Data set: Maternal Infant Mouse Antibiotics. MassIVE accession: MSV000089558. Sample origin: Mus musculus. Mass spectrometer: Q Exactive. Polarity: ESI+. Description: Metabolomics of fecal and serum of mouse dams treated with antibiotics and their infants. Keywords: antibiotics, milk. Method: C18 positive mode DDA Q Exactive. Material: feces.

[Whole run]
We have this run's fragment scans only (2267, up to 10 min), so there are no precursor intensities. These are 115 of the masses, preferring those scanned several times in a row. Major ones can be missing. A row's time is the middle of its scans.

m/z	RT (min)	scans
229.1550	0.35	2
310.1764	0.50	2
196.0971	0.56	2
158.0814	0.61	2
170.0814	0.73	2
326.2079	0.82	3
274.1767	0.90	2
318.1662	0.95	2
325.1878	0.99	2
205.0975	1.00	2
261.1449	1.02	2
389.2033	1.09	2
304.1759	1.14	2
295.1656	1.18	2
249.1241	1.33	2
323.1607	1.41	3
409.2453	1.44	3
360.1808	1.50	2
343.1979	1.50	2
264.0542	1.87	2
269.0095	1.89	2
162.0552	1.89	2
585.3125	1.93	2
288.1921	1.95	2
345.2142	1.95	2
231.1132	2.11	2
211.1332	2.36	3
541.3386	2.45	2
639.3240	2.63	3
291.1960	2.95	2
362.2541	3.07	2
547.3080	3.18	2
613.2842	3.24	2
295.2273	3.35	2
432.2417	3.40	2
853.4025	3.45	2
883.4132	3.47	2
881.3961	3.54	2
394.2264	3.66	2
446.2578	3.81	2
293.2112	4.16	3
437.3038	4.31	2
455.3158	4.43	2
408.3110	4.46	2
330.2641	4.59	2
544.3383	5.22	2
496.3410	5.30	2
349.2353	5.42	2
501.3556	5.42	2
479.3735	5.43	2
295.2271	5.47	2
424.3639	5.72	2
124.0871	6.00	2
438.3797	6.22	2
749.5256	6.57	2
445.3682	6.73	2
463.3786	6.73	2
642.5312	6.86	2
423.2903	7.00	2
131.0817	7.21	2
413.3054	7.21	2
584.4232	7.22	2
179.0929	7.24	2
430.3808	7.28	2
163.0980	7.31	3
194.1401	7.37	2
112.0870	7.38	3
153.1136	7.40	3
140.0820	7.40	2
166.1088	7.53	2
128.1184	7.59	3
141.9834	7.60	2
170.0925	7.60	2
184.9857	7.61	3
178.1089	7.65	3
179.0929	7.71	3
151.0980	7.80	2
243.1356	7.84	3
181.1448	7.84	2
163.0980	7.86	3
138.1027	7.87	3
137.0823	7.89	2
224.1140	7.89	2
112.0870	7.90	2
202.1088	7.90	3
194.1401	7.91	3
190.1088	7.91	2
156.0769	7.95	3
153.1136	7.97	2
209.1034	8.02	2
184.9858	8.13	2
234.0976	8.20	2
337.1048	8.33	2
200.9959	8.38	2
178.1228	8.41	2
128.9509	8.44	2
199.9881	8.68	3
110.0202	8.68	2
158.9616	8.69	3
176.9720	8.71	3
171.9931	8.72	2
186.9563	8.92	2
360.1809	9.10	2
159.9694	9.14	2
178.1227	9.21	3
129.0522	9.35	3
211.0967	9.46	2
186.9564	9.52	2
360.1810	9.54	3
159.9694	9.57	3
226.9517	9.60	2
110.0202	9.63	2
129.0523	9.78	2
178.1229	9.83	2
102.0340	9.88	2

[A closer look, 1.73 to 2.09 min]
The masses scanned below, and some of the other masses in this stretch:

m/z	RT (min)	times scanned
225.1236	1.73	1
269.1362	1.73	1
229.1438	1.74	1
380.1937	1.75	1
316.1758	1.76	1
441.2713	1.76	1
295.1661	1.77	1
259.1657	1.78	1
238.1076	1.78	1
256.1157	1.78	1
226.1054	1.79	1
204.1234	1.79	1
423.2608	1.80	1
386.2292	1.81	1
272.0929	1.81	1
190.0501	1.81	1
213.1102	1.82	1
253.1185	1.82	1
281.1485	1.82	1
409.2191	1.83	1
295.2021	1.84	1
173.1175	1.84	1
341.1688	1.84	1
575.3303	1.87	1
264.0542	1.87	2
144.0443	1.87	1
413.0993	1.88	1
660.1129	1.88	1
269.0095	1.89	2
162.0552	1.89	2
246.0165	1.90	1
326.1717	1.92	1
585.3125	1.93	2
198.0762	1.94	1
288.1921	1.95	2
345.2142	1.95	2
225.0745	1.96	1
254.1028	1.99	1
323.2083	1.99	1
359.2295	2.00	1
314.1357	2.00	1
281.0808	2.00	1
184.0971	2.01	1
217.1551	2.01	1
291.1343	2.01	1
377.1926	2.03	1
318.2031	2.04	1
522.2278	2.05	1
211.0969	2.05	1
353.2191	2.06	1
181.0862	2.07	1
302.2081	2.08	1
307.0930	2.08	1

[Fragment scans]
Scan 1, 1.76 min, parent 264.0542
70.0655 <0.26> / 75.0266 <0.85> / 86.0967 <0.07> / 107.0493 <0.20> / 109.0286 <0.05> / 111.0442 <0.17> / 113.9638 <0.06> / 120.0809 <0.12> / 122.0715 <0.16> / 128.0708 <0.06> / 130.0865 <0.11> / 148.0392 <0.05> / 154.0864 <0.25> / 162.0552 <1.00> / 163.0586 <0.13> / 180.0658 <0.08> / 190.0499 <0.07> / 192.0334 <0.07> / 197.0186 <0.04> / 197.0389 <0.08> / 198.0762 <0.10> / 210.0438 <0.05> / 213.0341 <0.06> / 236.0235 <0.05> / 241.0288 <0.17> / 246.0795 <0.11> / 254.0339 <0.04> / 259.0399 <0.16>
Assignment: By mass alone: 154.0864 C8H12NO2+, 130.0865 C6H12NO2+, 128.0708 C6H10NO2+, 122.0715 C6H8N3+, 120.0809 C8H10N+, 111.0442 C6H7O2+, 107.0493 C7H7O+, 86.0967 C5H12N+, 70.0655 C4H8N+. Possible markers: 70.0655 (proline immonium). Candidate ion formulas, none certain: C9H14NO6S+ 0.25. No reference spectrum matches.

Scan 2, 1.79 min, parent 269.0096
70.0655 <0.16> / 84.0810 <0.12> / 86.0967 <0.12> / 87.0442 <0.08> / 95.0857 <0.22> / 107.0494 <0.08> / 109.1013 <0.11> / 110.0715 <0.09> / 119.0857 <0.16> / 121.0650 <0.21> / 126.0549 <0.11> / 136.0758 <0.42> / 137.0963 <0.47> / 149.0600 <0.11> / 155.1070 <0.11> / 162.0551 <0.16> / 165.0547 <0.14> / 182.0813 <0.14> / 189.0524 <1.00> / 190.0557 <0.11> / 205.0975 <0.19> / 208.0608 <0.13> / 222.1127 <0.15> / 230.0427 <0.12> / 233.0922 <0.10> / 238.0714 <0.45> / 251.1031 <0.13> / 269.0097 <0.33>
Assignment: Mass differences fit SO3 to 189.0524. By mass alone: 87.0442 C4H7O2+. No confident formula. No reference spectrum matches.

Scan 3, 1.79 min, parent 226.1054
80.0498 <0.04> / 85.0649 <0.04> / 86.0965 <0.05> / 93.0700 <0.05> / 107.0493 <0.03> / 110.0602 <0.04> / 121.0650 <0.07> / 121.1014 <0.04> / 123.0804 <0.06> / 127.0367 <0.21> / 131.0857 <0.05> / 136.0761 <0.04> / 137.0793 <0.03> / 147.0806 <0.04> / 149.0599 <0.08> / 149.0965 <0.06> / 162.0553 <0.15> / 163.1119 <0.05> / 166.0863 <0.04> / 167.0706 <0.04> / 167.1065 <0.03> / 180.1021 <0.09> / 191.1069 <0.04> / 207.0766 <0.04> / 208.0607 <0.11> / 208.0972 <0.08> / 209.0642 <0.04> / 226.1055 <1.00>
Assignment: Likely formula C9H17NO4 ([M+Na]+, ion C9H17NNaO4+). Class: Carboxylic acids and derivatives. Another ion of the same compound would help confirm this.
Peak assignments: 80.0498 C5H6N+; 85.0649 C5H9O+ loss of C4H8NNaO3; 86.0965 C5H12N+ loss of C4H5NaO4; 93.0700 C7H9+; 107.0493 C7H7O+; 110.0602 C6H8NO+; 121.0650 C8H9O+; 123.0804 C8H11O+; 127.0367 C4H8NaO3+ loss of C5H9NO; 136.0761 C8H10NO+; 149.0599 C9H9O2+; 166.0863 C9H12NO2+; 167.0706 C9H11O3+; 226.1055 precursor

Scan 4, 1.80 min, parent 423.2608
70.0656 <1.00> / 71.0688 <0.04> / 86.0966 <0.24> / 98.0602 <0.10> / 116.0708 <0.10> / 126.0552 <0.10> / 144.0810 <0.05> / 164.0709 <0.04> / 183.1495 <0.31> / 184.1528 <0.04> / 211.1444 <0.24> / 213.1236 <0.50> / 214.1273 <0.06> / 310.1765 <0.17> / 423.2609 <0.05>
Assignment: Likely formula C21H34N4O5 ([M+H]+, ion C21H35N4O5+).
Peak assignments: 70.0656 C4H8N+; 86.0966 C5H12N+; 98.0602 C5H8NO+; 116.0708 C5H10NO2+; 126.0552 C6H8NO2+; 144.0810 C10H10N+; 164.0709 C9H10NO2+; 183.1495 C10H19N2O+; 211.1444 C11H19N2O2+; 213.1236 C10H17N2O3+; 310.1765 C15H24N3O4+ loss of C6H11NO; 423.2609 precursor
Structure candidates for C21H34N4O5 [M+H]+, most likely first: CC(C)CC(N)C(=O)N1CCCC1C(=O)N1CCCC1C(=O)N1CCCC1C(=O)O (in silico): 0.08; CCC(C)C(N)C(=O)N1CCCC1C(=O)N1CCCC1C(=O)N1CCCC1C(=O)O (in silico): 0.06; not listed: 0.86

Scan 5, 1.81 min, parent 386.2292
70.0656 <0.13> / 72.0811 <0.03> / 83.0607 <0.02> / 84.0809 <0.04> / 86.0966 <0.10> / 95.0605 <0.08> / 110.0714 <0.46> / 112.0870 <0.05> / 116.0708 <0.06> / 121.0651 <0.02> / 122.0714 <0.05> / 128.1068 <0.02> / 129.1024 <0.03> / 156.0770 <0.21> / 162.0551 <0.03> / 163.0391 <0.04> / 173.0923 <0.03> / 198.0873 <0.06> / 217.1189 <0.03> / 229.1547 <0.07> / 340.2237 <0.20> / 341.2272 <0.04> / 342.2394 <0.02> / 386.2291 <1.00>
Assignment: Tentative composition C18H32N3O6+.
Peak assignments: 70.0656 C4H8N+; 72.0811 C4H10N+; 83.0607 C4H7N2+; 84.0809 C5H10N+; 86.0966 C5H12N+; 95.0605 C5H7N2+; 110.0714 C5H8N3+; 112.0870 C5H10N3+; 116.0708 C5H10NO2+; 121.0651 C8H9O+; 122.0714 C6H8N3+; 128.1068 C7H14NO+; 129.1024 C6H13N2O+; 156.0770 C6H10N3O2+; 162.0551 C9H8NO2+; 163.0391 C9H7O3+; 173.0923 C7H13N2O3+; 198.0873 C8H12N3O3+ loss of C10H20O3; 217.1189 C9H17N2O4+ loss of C9H15NO2; 229.1547 C11H21N2O3+ loss of C7H11NO3; 340.2237 C17H30N3O4+ loss of CH2O2; 342.2394 C17H32N3O4+ loss of CO2; 386.2291 precursor

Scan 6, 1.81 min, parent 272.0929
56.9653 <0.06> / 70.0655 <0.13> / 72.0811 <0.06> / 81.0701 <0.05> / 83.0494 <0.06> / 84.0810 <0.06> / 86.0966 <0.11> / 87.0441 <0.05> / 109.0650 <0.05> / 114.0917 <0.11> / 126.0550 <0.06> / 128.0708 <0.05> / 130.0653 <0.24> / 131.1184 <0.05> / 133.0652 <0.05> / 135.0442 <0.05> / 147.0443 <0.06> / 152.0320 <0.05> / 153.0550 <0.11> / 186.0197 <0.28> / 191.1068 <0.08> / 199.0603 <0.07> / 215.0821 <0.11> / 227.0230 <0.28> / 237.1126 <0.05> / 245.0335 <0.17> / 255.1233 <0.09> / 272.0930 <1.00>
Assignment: Likely formula C10H19NO4S ([M+Na]+, ion C10H19NNaO4S+). Class: Carboxylic acids and derivatives. Another ion of the same compound would help confirm this.
Peak assignments: 70.0655 C4H8N+; 72.0811 C4H10N+; 81.0701 C6H9+ loss of C4H10NNaO4S; 83.0494 C5H7O+ loss of C5H12NNaO3S; 84.0810 C5H10N+ loss of C5H9NaO4S; 86.0966 C5H12N+ loss of C5H7NaO4S; 87.0441 C4H7O2+ loss of C6H12NNaO2S; 109.0650 C7H9O+; 114.0917 C6H12NO+ loss of C4H7NaO3S; 126.0550 C6H8NO2+; 128.0708 C6H10NO2+ loss of C4H9NaO2S; 130.0653 C9H8N+; 133.0652 C9H9O+; 135.0442 C8H7O2+; 147.0443 C9H7O2+; 152.0320 C5H7NNaO3+ loss of C5H12OS; 153.0550 C8H9O3+; 186.0197 C5H9NNaO3S+ loss of C5H10O; 272.0930 precursor

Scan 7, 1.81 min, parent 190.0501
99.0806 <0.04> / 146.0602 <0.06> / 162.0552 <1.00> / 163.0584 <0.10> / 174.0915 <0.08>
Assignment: [M+H]+ of C10H7NO3, probably Kynurenic acid, O=C(O)c1cc(=O)c2ccccc2[nH]1. A better scan would help confirm this.
Peak assignments: 146.0602 C9H8NO+ loss of CO2; 162.0552 C9H8NO2+ loss of CO
Structure candidates for C10H7NO3 [M+H]+, most likely first: Kynurenic acid, O=C(O)c1cc(=O)c2ccccc2[nH]1: 0.72; not listed: 0.28

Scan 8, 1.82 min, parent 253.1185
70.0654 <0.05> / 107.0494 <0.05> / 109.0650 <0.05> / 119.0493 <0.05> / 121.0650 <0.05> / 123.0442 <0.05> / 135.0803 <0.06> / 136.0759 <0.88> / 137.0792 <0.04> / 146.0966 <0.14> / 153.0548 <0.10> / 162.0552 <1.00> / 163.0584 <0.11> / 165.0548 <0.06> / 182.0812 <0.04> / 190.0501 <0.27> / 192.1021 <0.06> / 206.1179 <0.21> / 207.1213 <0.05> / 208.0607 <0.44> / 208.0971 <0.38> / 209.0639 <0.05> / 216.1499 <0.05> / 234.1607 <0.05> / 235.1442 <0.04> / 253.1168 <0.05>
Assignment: Ion formula C12H17N2O4+; adduct and structure open.
Peak assignments: 70.0654 C4H8N+ loss of C8H9NO4; 107.0494 C7H7O+ loss of C5H10N2O3; 109.0650 C7H9O+ loss of C5H8N2O3; 119.0493 C8H7O+ loss of C4H10N2O3; 121.0650 C8H9O+ loss of C4H8N2O3; 123.0442 C7H7O2+ loss of C5H10N2O2; 135.0803 C9H11O+ loss of C3H6N2O3; 136.0759 C8H10NO+ loss of C4H7NO3; 146.0966 C10H12N+ loss of C2H5NO4; 153.0548 C8H9O3+ loss of C4H8N2O; 162.0552 C9H8NO2+ loss of C3H9NO2; 165.0548 C9H9O3+ loss of C3H8N2O; 182.0812 C9H12NO3+ loss of C3H5NO; 190.0501 C10H8NO3+; 192.1021 C11H14NO2+ loss of CH3NO2; 208.0607 C10H10NO4+ loss of C2H7N; 208.0971 C11H14NO3+ loss of CH3NO; 253.1168 precursor

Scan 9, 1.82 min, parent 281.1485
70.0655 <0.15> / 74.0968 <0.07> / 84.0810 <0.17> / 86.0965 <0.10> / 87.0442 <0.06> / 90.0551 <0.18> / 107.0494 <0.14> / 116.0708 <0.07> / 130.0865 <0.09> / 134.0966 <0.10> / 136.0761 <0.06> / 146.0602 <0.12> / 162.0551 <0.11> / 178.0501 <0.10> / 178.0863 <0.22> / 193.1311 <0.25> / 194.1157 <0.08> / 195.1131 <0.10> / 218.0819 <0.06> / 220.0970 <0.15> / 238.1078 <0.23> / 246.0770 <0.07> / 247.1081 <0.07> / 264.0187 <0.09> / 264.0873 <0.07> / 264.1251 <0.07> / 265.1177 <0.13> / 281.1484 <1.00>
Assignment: By mass alone: 136.0761 C8H10NO+, 134.0966 C9H12N+, 130.0865 C6H12NO2+, 116.0708 C5H10NO2+, 107.0494 C7H7O+, 90.0551 C3H8NO2+, 87.0442 C4H7O2+, 86.0965 C5H12N+, 84.0810 C5H10N+, 74.0968 C4H12N+, 70.0655 C4H8N+. Possible markers: 136.0761 (tyrosine immonium), 86.0965 (leucine or isoleucine immonium), 84.0810 (lysine or pipecolate immonium). No confident formula. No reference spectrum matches.

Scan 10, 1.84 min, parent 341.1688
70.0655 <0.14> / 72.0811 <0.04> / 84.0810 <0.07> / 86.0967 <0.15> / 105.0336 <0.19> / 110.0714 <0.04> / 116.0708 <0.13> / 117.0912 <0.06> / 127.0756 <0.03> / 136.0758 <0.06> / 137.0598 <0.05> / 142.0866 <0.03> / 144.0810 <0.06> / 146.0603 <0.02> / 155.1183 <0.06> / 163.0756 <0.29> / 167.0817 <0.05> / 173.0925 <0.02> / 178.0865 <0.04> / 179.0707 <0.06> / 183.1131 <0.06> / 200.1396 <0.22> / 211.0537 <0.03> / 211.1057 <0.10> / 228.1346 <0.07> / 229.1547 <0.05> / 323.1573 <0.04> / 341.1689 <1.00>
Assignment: Likely formula C14H26N2O6 ([M+Na]+, ion C14H26N2NaO6+). Another ion of the same compound would help confirm this.
Peak assignments: 70.0655 C4H8N+; 72.0811 C4H10N+; 84.0810 C5H10N+; 86.0967 C5H12N+; 105.0336 C7H5O+; 116.0708 C5H10NO2+; 117.0912 C6H13O2+; 127.0756 C7H11O2+; 136.0758 C8H10NO+; 137.0598 C8H9O2+; 142.0866 C7H12NO2+ loss of C7H14NNaO4; 144.0810 C10H10N+; 146.0603 C9H8NO+; 155.1183 C8H15N2O+ loss of C6H11NaO5; 163.0756 C10H11O2+; 167.0817 C8H11N2O2+; 173.0925 C7H13N2O3+ loss of C7H13NaO3; 178.0865 C10H12NO2+; 179.0707 C10H11O3+; 183.1131 C9H15N2O2+ loss of C5H11NaO4; 211.1057 C8H16N2NaO3+ loss of C6H10O3; 229.1547 C11H21N2O3+ loss of C3H5NaO3; 323.1573 C14H24N2NaO5+ loss of H2O; 341.1689 precursor

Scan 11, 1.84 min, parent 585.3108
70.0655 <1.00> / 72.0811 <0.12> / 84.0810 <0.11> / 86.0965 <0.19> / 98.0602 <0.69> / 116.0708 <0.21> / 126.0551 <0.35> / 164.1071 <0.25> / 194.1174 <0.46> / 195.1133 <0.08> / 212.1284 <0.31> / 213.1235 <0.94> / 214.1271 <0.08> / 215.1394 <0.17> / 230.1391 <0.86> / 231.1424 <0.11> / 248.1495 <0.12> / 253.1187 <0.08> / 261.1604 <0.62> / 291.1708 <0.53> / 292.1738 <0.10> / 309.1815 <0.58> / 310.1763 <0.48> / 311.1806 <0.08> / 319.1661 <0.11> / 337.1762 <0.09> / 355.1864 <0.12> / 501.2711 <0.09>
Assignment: By mass alone: 164.1071 C10H14NO+, 126.0551 C6H8NO2+, 116.0708 C5H10NO2+, 98.0602 C5H8NO+, 86.0965 C5H12N+, 84.0810 C5H10N+, 72.0811 C4H10N+, 70.0655 C4H8N+. Possible markers: 86.0965 (leucine or isoleucine immonium), 70.0655 (proline immonium). No confident formula. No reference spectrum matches.

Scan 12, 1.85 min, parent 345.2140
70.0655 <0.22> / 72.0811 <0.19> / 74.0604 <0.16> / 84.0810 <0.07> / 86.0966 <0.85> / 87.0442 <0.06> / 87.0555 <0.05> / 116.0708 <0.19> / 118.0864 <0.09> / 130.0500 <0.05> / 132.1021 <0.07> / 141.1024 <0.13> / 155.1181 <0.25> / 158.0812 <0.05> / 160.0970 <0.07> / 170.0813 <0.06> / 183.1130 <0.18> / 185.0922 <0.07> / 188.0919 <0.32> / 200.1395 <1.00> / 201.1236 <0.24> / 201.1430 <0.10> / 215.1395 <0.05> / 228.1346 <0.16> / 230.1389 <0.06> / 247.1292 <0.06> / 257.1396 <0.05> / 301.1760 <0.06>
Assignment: [M+H]+ of C15H28N4O5; a weak lead is Asn-Ile-Val, CCC(C)C(NC(=O)C(N)CC(N)=O)C(=O)NC(C(=O)O)C(C)C or something close to it.
Peak assignments: 70.0655 C4H8N+; 72.0811 C4H10N+; 74.0604 C3H8NO+; 84.0810 C5H10N+; 86.0966 C5H12N+; 87.0442 C4H7O2+; 87.0555 C3H7N2O+; 116.0708 C5H10NO2+; 118.0864 C5H12NO2+; 130.0500 C5H8NO3+; 132.1021 C6H14NO2+; 141.1024 C7H13N2O+; 155.1181 C8H15N2O+ loss of C7H14N2O4; 158.0812 C7H12NO3+ loss of C8H17N3O2; 160.0970 C7H14NO3+ loss of C8H15N3O2; 170.0813 C8H12NO3+ loss of C7H17N3O2; 183.1130 C9H15N2O2+ loss of C6H14N2O3; 185.0922 C8H13N2O3+ loss of C7H16N2O2; 188.0919 C8H14NO4+ loss of C7H15N3O; 200.1395 C9H18N3O2+ loss of C6H11NO3; 201.1236 C9H17N2O3+ loss of C6H12N2O2; 215.1395 C10H19N2O3+ loss of C5H10N2O2; 228.1346 C10H18N3O3+ loss of C5H11NO2; 230.1389 C11H20NO4+ loss of C4H9N3O; 247.1292 C10H19N2O5+ loss of C5H10N2; 301.1760 C14H25N2O5+ loss of CH4N2
Structure candidates for C15H28N4O5 [M+H]+, most likely first: Asn-Ile-Val, CCC(C)C(NC(=O)C(N)CC(N)=O)C(=O)NC(C(=O)O)C(C)C: 0.29; Asn-Leu-Val, CC(C)CC(NC(=O)C(N)CC(N)=O)C(=O)NC(C(=O)O)C(C)C: 0.07; not listed: 0.64

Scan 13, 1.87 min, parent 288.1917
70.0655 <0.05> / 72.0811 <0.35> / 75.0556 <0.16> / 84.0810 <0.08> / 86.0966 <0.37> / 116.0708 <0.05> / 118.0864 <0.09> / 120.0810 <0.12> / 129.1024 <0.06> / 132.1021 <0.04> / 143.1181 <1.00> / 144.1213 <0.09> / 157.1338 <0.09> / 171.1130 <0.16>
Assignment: Likely formula C13H25N3O4 ([M+H]+, ion C13H26N3O4+).
Peak assignments: 70.0655 C4H8N+; 72.0811 C4H10N+; 75.0556 C2H7N2O+; 84.0810 C5H10N+; 86.0966 C5H12N+; 116.0708 C5H10NO2+ loss of C8H16N2O2; 118.0864 C5H12NO2+ loss of C8H14N2O2; 120.0810 C8H10N+; 129.1024 C6H13N2O+ loss of C7H13NO3; 132.1021 C6H14NO2+ loss of C7H12N2O2; 143.1181 C7H15N2O+ loss of C6H11NO3; 157.1338 C8H17N2O+ loss of C5H9NO3; 171.1130 C8H15N2O2+ loss of C5H11NO2
Structure candidates for C13H25N3O4 [M+H]+, most likely first: Gly-Ile-Val, CCC(C)C(NC(=O)CN)C(=O)NC(C(=O)O)C(C)C: 0.23; Gly-Leu-Val, CC(C)CC(NC(=O)CN)C(=O)NC(C(=O)O)C(C)C: 0.07; not listed: 0.70

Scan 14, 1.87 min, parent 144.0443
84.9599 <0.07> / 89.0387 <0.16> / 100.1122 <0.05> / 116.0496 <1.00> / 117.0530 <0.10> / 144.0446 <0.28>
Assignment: Ion formula C9H6NO+; adduct and structure open.
Peak assignments: 89.0387 C7H5+ loss of C2HNO; 116.0496 C8H6N+ loss of CO; 144.0446 precursor
Structure candidates for C9H7NO2 [M+H-H2O]+, most likely first: Indole-2-carboxylic acid, O=C(O)c1cc2ccccc2[nH]1: 0.10; 2-(Cyanomethyl)benzoic acid, N#CCc1ccccc1C(=O)O: 0.03; not listed: 0.87

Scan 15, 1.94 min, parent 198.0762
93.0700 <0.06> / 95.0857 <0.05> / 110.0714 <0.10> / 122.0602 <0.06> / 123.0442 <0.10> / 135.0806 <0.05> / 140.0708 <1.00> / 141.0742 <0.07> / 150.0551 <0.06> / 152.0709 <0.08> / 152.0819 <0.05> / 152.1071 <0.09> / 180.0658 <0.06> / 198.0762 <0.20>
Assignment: Likely formula C9H11NO4 ([M+H]+, ion C9H12NO4+).
Peak assignments: 93.0700 C7H9+ loss of C2H3NO4; 95.0857 C7H11+ loss of C2HNO4; 122.0602 C7H8NO+ loss of C2H4O3; 123.0442 C7H7O2+ loss of C2H5NO2; 140.0708 C7H10NO2+ loss of C2H2O2; 150.0551 C8H8NO2+ loss of CH4O2; 152.0709 C8H10NO2+ loss of CH2O2; 180.0658 C9H10NO3+ loss of H2O; 198.0762 precursor
Structure candidates for C9H11NO4 [M+H]+, most likely first: 2-hydroxy-N-(2-hydroxy-4-methoxyphenyl)acetamide, COc1ccc(NC(=O)CO)c(O)c1: 0.15; COc1ccc(O)c(NC(=O)CO)c1 (in silico): 0.03; not listed: 0.82

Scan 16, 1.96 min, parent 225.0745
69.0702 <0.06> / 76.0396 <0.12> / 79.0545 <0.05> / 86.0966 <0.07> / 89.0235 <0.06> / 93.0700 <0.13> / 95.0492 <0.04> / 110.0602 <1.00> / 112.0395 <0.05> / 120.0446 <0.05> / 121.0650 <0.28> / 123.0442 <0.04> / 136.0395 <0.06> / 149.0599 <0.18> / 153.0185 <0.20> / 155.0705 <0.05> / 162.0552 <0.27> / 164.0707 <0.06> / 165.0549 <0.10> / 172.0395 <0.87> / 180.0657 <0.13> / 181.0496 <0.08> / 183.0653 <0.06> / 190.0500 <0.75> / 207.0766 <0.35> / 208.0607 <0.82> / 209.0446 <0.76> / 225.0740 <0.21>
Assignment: By mass alone: 155.0705 C8H11O3+, 121.0650 C8H9O+, 93.0700 C7H9+, 89.0235 C3H5O3+, 76.0396 C2H6NO2+, 69.0702 C5H9+. No confident formula. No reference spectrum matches.

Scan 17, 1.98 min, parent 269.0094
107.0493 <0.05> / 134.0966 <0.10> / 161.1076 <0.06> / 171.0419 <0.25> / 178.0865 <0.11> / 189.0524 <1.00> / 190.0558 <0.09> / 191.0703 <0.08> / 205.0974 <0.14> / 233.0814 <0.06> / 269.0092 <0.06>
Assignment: Likely formula C9H10O6S ([M+Na]+, ion C9H10NaO6S+).
Peak assignments: 107.0493 C7H7O+ loss of C2H3NaO5S; 171.0419 C9H8NaO2+ loss of H2O4S; 189.0524 C9H10NaO3+ loss of SO3; 269.0092 precursor

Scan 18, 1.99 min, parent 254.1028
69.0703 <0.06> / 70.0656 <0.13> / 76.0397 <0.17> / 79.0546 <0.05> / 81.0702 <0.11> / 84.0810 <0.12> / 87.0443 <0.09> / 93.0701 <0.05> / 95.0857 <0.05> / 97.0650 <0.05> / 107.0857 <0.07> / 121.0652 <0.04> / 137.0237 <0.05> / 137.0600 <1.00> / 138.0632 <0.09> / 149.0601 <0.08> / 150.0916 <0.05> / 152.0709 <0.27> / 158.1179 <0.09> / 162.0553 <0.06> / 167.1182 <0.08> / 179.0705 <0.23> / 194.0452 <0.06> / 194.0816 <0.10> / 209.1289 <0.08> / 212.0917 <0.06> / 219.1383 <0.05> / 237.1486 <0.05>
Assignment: Likely formula C12H15NO5 ([M+H]+, ion C12H16NO5+).
Peak assignments: 69.0703 C5H9+ loss of C7H7NO5; 70.0656 C4H8N+ loss of C8H8O5; 76.0397 C2H6NO2+ loss of C10H10O3; 79.0546 C6H7+ loss of C6H9NO5; 81.0702 C6H9+ loss of C6H7NO5; 84.0810 C5H10N+ loss of C7H6O5; 87.0443 C4H7O2+ loss of C8H9NO3; 93.0701 C7H9+ loss of C5H7NO5; 95.0857 C7H11+ loss of C5H5NO5; 97.0650 C6H9O+ loss of C6H7NO4; 107.0857 C8H11+ loss of C4H5NO5; 121.0652 C8H9O+ loss of C4H7NO4; 137.0237 C7H5O3+ loss of C5H11NO2; 137.0600 C8H9O2+ loss of C4H7NO3; 149.0601 C9H9O2+ loss of C3H7NO3; 150.0916 C9H12NO+ loss of C3H4O4; 152.0709 C8H10NO2+ loss of C4H6O3; 162.0553 C9H8NO2+ loss of C3H8O3; 179.0705 C10H11O3+ loss of C2H5NO2; 194.0452 C9H8NO4+ loss of C3H8O; 194.0816 C10H12NO3+ loss of C2H4O2; 212.0917 C10H14NO4+ loss of C2H2O
Structure candidates for C12H15NO5 [M+H]+, most likely first: methyl (2S)-2-acetamido-3-(3,4-dihydroxyphenyl)propanoate, COC(=O)C(Cc1ccc(O)c(O)c1)NC(C)=O: 0.07; 3-(3,4-dihydroxyphenyl)-2-(propanoylamino)propanoic acid, CCC(=O)NC(Cc1ccc(O)c(O)c1)C(=O)O (in silico): 0.03; not listed: 0.90

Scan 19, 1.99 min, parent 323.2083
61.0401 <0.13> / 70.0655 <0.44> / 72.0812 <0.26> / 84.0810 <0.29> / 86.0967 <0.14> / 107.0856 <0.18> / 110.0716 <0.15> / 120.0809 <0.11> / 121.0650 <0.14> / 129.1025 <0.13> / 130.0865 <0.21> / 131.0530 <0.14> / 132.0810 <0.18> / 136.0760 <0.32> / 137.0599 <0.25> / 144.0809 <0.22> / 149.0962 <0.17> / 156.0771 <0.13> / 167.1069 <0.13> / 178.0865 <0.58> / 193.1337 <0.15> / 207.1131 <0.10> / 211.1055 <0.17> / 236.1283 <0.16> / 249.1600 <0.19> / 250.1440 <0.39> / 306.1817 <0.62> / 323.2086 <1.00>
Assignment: Likely formula C16H26N4O3 ([M+H]+, ion C16H27N4O3+). A better scan would help confirm this.
Peak assignments: 70.0655 C4H8N+; 72.0812 C4H10N+; 84.0810 C5H10N+; 86.0967 C5H12N+; 107.0856 C8H11+; 110.0716 C5H8N3+; 120.0809 C8H10N+; 121.0650 C8H9O+; 129.1025 C6H13N2O+ loss of C10H14N2O2; 130.0865 C6H12NO2+ loss of C10H15N3O; 132.0810 C9H10N+ loss of C7H17N3O3; 136.0760 C8H10NO+ loss of C8H17N3O2; 137.0599 C8H9O2+ loss of C8H18N4O; 144.0809 C10H10N+ loss of C6H17N3O3; 149.0962 C10H13O+ loss of C6H14N4O2; 156.0771 C6H10N3O2+ loss of C10H17NO; 167.1069 C10H15O2+ loss of C6H12N4O; 178.0865 C10H12NO2+ loss of C6H15N3O; 193.1337 C11H17N2O+ loss of C5H10N2O2; 207.1131 C11H15N2O2+ loss of C5H12N2O; 236.1283 C13H18NO3+ loss of C3H9N3; 249.1600 C14H21N2O2+ loss of C2H6N2O; 250.1440 C14H20NO3+ loss of C2H7N3; 306.1817 C16H24N3O3+ loss of NH3; 323.2086 precursor
Structure candidates for C16H26N4O3 [M+H]+, most likely first: CNC(=N)NCCCCNC(=O)CCc1ccc(O)c(OC)c1 (in silico): 0.10; not listed: 0.90

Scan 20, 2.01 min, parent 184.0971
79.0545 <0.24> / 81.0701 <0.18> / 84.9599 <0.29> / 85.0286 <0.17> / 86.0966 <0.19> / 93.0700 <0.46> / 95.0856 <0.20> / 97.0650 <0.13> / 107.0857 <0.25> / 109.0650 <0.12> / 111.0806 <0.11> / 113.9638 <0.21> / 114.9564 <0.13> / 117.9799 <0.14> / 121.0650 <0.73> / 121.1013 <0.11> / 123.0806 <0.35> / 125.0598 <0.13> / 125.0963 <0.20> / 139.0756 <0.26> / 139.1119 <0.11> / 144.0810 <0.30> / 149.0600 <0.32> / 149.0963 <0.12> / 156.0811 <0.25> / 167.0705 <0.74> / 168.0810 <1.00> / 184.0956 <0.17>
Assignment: Tentative composition C9H14NO3+.
Peak assignments: 79.0545 C6H7+ loss of C3H7NO3; 81.0701 C6H9+ loss of C3H5NO3; 85.0286 C4H5O2+ loss of C5H9NO; 86.0966 C5H12N+ loss of C4H2O3; 93.0700 C7H9+ loss of C2H5NO3; 95.0856 C7H11+ loss of C2H3NO3; 97.0650 C6H9O+ loss of C3H5NO2; 107.0857 C8H11+ loss of CH3NO3; 109.0650 C7H9O+ loss of C2H5NO2; 111.0806 C7H11O+ loss of C2H3NO2; 121.0650 C8H9O+ loss of CH5NO2; 123.0806 C8H11O+ loss of CH3NO2; 125.0598 C7H9O2+ loss of C2H5NO; 125.0963 C8H13O+ loss of CHNO2; 139.0756 C8H11O2+ loss of CH3NO; 149.0600 C9H9O2+ loss of H2O + NH3; 167.0705 C9H11O3+ loss of NH3; 184.0956 precursor

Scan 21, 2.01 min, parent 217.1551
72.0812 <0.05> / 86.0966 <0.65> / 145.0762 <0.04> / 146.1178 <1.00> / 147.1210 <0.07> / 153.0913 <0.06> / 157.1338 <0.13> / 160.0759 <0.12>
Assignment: Likely formula C10H20N2O3 ([M+H]+, ion C10H21N2O3+). Class: Carboxylic acids and derivatives.
Peak assignments: 72.0812 C4H10N+ loss of C6H11NO3; 86.0966 C5H12N+ loss of C5H9NO3; 146.1178 C7H16NO2+ loss of C3H5NO; 153.0913 C9H13O2+; 157.1338 C8H17N2O+ loss of C2H4O2

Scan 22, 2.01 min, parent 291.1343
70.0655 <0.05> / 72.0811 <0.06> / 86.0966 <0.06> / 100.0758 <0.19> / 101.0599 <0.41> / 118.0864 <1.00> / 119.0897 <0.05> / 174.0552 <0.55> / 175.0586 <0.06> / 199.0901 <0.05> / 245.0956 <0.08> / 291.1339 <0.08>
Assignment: Likely formula C15H18N2O4 ([M+H]+, ion C15H19N2O4+).
Peak assignments: 70.0655 C4H8N+; 72.0811 C4H10N+; 86.0966 C5H12N+; 100.0758 C5H10NO+ loss of C10H9NO3; 101.0599 C5H9O2+ loss of C10H10N2O2; 118.0864 C5H12NO2+ loss of C10H7NO2; 174.0552 C10H8NO2+ loss of C5H11NO2; 291.1339 precursor

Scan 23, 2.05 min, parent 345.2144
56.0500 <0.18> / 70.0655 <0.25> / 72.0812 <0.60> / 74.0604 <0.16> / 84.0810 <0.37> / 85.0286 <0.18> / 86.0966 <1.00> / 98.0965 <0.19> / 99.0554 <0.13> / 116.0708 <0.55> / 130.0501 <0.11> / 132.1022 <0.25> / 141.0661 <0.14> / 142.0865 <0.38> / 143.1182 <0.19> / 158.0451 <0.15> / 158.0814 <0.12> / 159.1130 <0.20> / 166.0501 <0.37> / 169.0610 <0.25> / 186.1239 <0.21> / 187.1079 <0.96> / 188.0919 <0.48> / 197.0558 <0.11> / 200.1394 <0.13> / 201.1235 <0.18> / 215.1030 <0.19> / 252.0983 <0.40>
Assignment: Tentative composition C15H29N4O5+. A better scan would help confirm this.
Peak assignments: 56.0500 C3H6N+; 70.0655 C4H8N+; 72.0812 C4H10N+; 74.0604 C3H8NO+; 84.0810 C5H10N+; 85.0286 C4H5O2+; 86.0966 C5H12N+; 98.0965 C6H12N+; 99.0554 C4H7N2O+; 116.0708 C5H10NO2+; 130.0501 C5H8NO3+; 132.1022 C6H14NO2+; 141.0661 C6H9N2O2+; 142.0865 C7H12NO2+; 143.1182 C7H15N2O+; 158.0451 C6H8NO4+ loss of C9H21N3O; 158.0814 C7H12NO3+ loss of C8H17N3O2; 159.1130 C7H15N2O2+ loss of C8H14N2O3; 166.0501 C8H8NO3+; 169.0610 C7H9N2O3+ loss of C8H20N2O2; 186.1239 C8H16N3O2+ loss of C7H13NO3; 187.1079 C8H15N2O3+ loss of C7H14N2O2; 188.0919 C8H14NO4+ loss of C7H15N3O; 200.1394 C9H18N3O2+ loss of C6H11NO3; 201.1235 C9H17N2O3+ loss of C6H12N2O2; 215.1030 C9H15N2O4+ loss of C6H14N2O

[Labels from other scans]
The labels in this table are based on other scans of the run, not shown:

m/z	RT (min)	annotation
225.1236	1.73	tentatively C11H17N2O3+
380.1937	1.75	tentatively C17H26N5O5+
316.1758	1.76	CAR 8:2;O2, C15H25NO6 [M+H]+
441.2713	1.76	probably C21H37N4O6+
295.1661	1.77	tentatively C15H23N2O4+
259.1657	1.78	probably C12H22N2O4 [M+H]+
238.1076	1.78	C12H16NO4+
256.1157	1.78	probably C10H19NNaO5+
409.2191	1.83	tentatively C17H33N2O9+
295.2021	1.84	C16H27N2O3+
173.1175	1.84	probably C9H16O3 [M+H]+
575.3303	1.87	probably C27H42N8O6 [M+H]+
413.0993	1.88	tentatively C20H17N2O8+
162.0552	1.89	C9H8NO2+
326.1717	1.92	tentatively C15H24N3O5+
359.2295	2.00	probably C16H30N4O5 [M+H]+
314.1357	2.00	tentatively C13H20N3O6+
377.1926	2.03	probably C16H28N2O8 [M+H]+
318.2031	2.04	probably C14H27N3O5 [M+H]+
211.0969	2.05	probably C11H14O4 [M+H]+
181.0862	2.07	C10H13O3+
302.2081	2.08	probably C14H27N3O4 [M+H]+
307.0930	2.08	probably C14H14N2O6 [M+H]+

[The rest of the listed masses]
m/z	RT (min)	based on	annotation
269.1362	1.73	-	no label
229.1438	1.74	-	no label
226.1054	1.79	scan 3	probably C9H17NO4 [M+Na]+
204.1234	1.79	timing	probably [M+H]+ of the molecule that gives 226.1054 (C9H17NO4)
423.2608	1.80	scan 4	probably C21H34N4O5 [M+H]+
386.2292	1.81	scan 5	tentatively C18H32N3O6+
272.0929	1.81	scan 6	probably C10H19NO4S [M+Na]+
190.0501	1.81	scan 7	likely Kynurenic acid, C10H7NO3 [M+H]+
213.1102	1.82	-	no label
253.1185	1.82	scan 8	C12H17N2O4+
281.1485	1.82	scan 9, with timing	probably [M+Na]+ of the molecule that gives 259.1657 (C12H22N2O4)
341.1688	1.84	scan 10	probably C14H26N2O6 [M+Na]+
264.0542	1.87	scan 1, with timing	probably [M+NH4]+ of the molecule that gives 269.0095 (C9H10O6S)
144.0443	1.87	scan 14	C9H6NO+
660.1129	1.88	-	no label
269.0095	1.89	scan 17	probably C9H10O6S [M+Na]+
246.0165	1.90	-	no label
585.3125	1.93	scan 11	no label
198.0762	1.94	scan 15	probably C9H11NO4 [M+H]+
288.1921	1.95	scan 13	probably C13H25N3O4 [M+H]+
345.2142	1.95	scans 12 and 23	tentatively Asn-Ile-Val or an isomer, C15H28N4O5 [M+H]+
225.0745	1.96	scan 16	no label
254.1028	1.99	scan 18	probably C12H15NO5 [M+H]+
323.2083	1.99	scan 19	probably C16H26N4O3 [M+H]+
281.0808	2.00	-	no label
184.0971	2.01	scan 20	tentatively C9H14NO3+
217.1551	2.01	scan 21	probably C10H20N2O3 [M+H]+
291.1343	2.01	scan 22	probably C15H18N2O4 [M+H]+
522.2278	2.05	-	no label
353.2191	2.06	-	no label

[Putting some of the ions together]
- At 1.78 min, 2 masses probably come from one molecule, C12H22N2O4: 259.1657 [M+H]+ and 281.1485 [M+Na]+.
- At 1.79 min, 2 masses probably come from one molecule, C9H17NO4: 226.1054 [M+Na]+ and 204.1234 [M+H]+.
- At 1.89 min, 2 masses probably come from one molecule, C9H10O6S: 269.0095 [M+Na]+ and 264.0542 [M+NH4]+.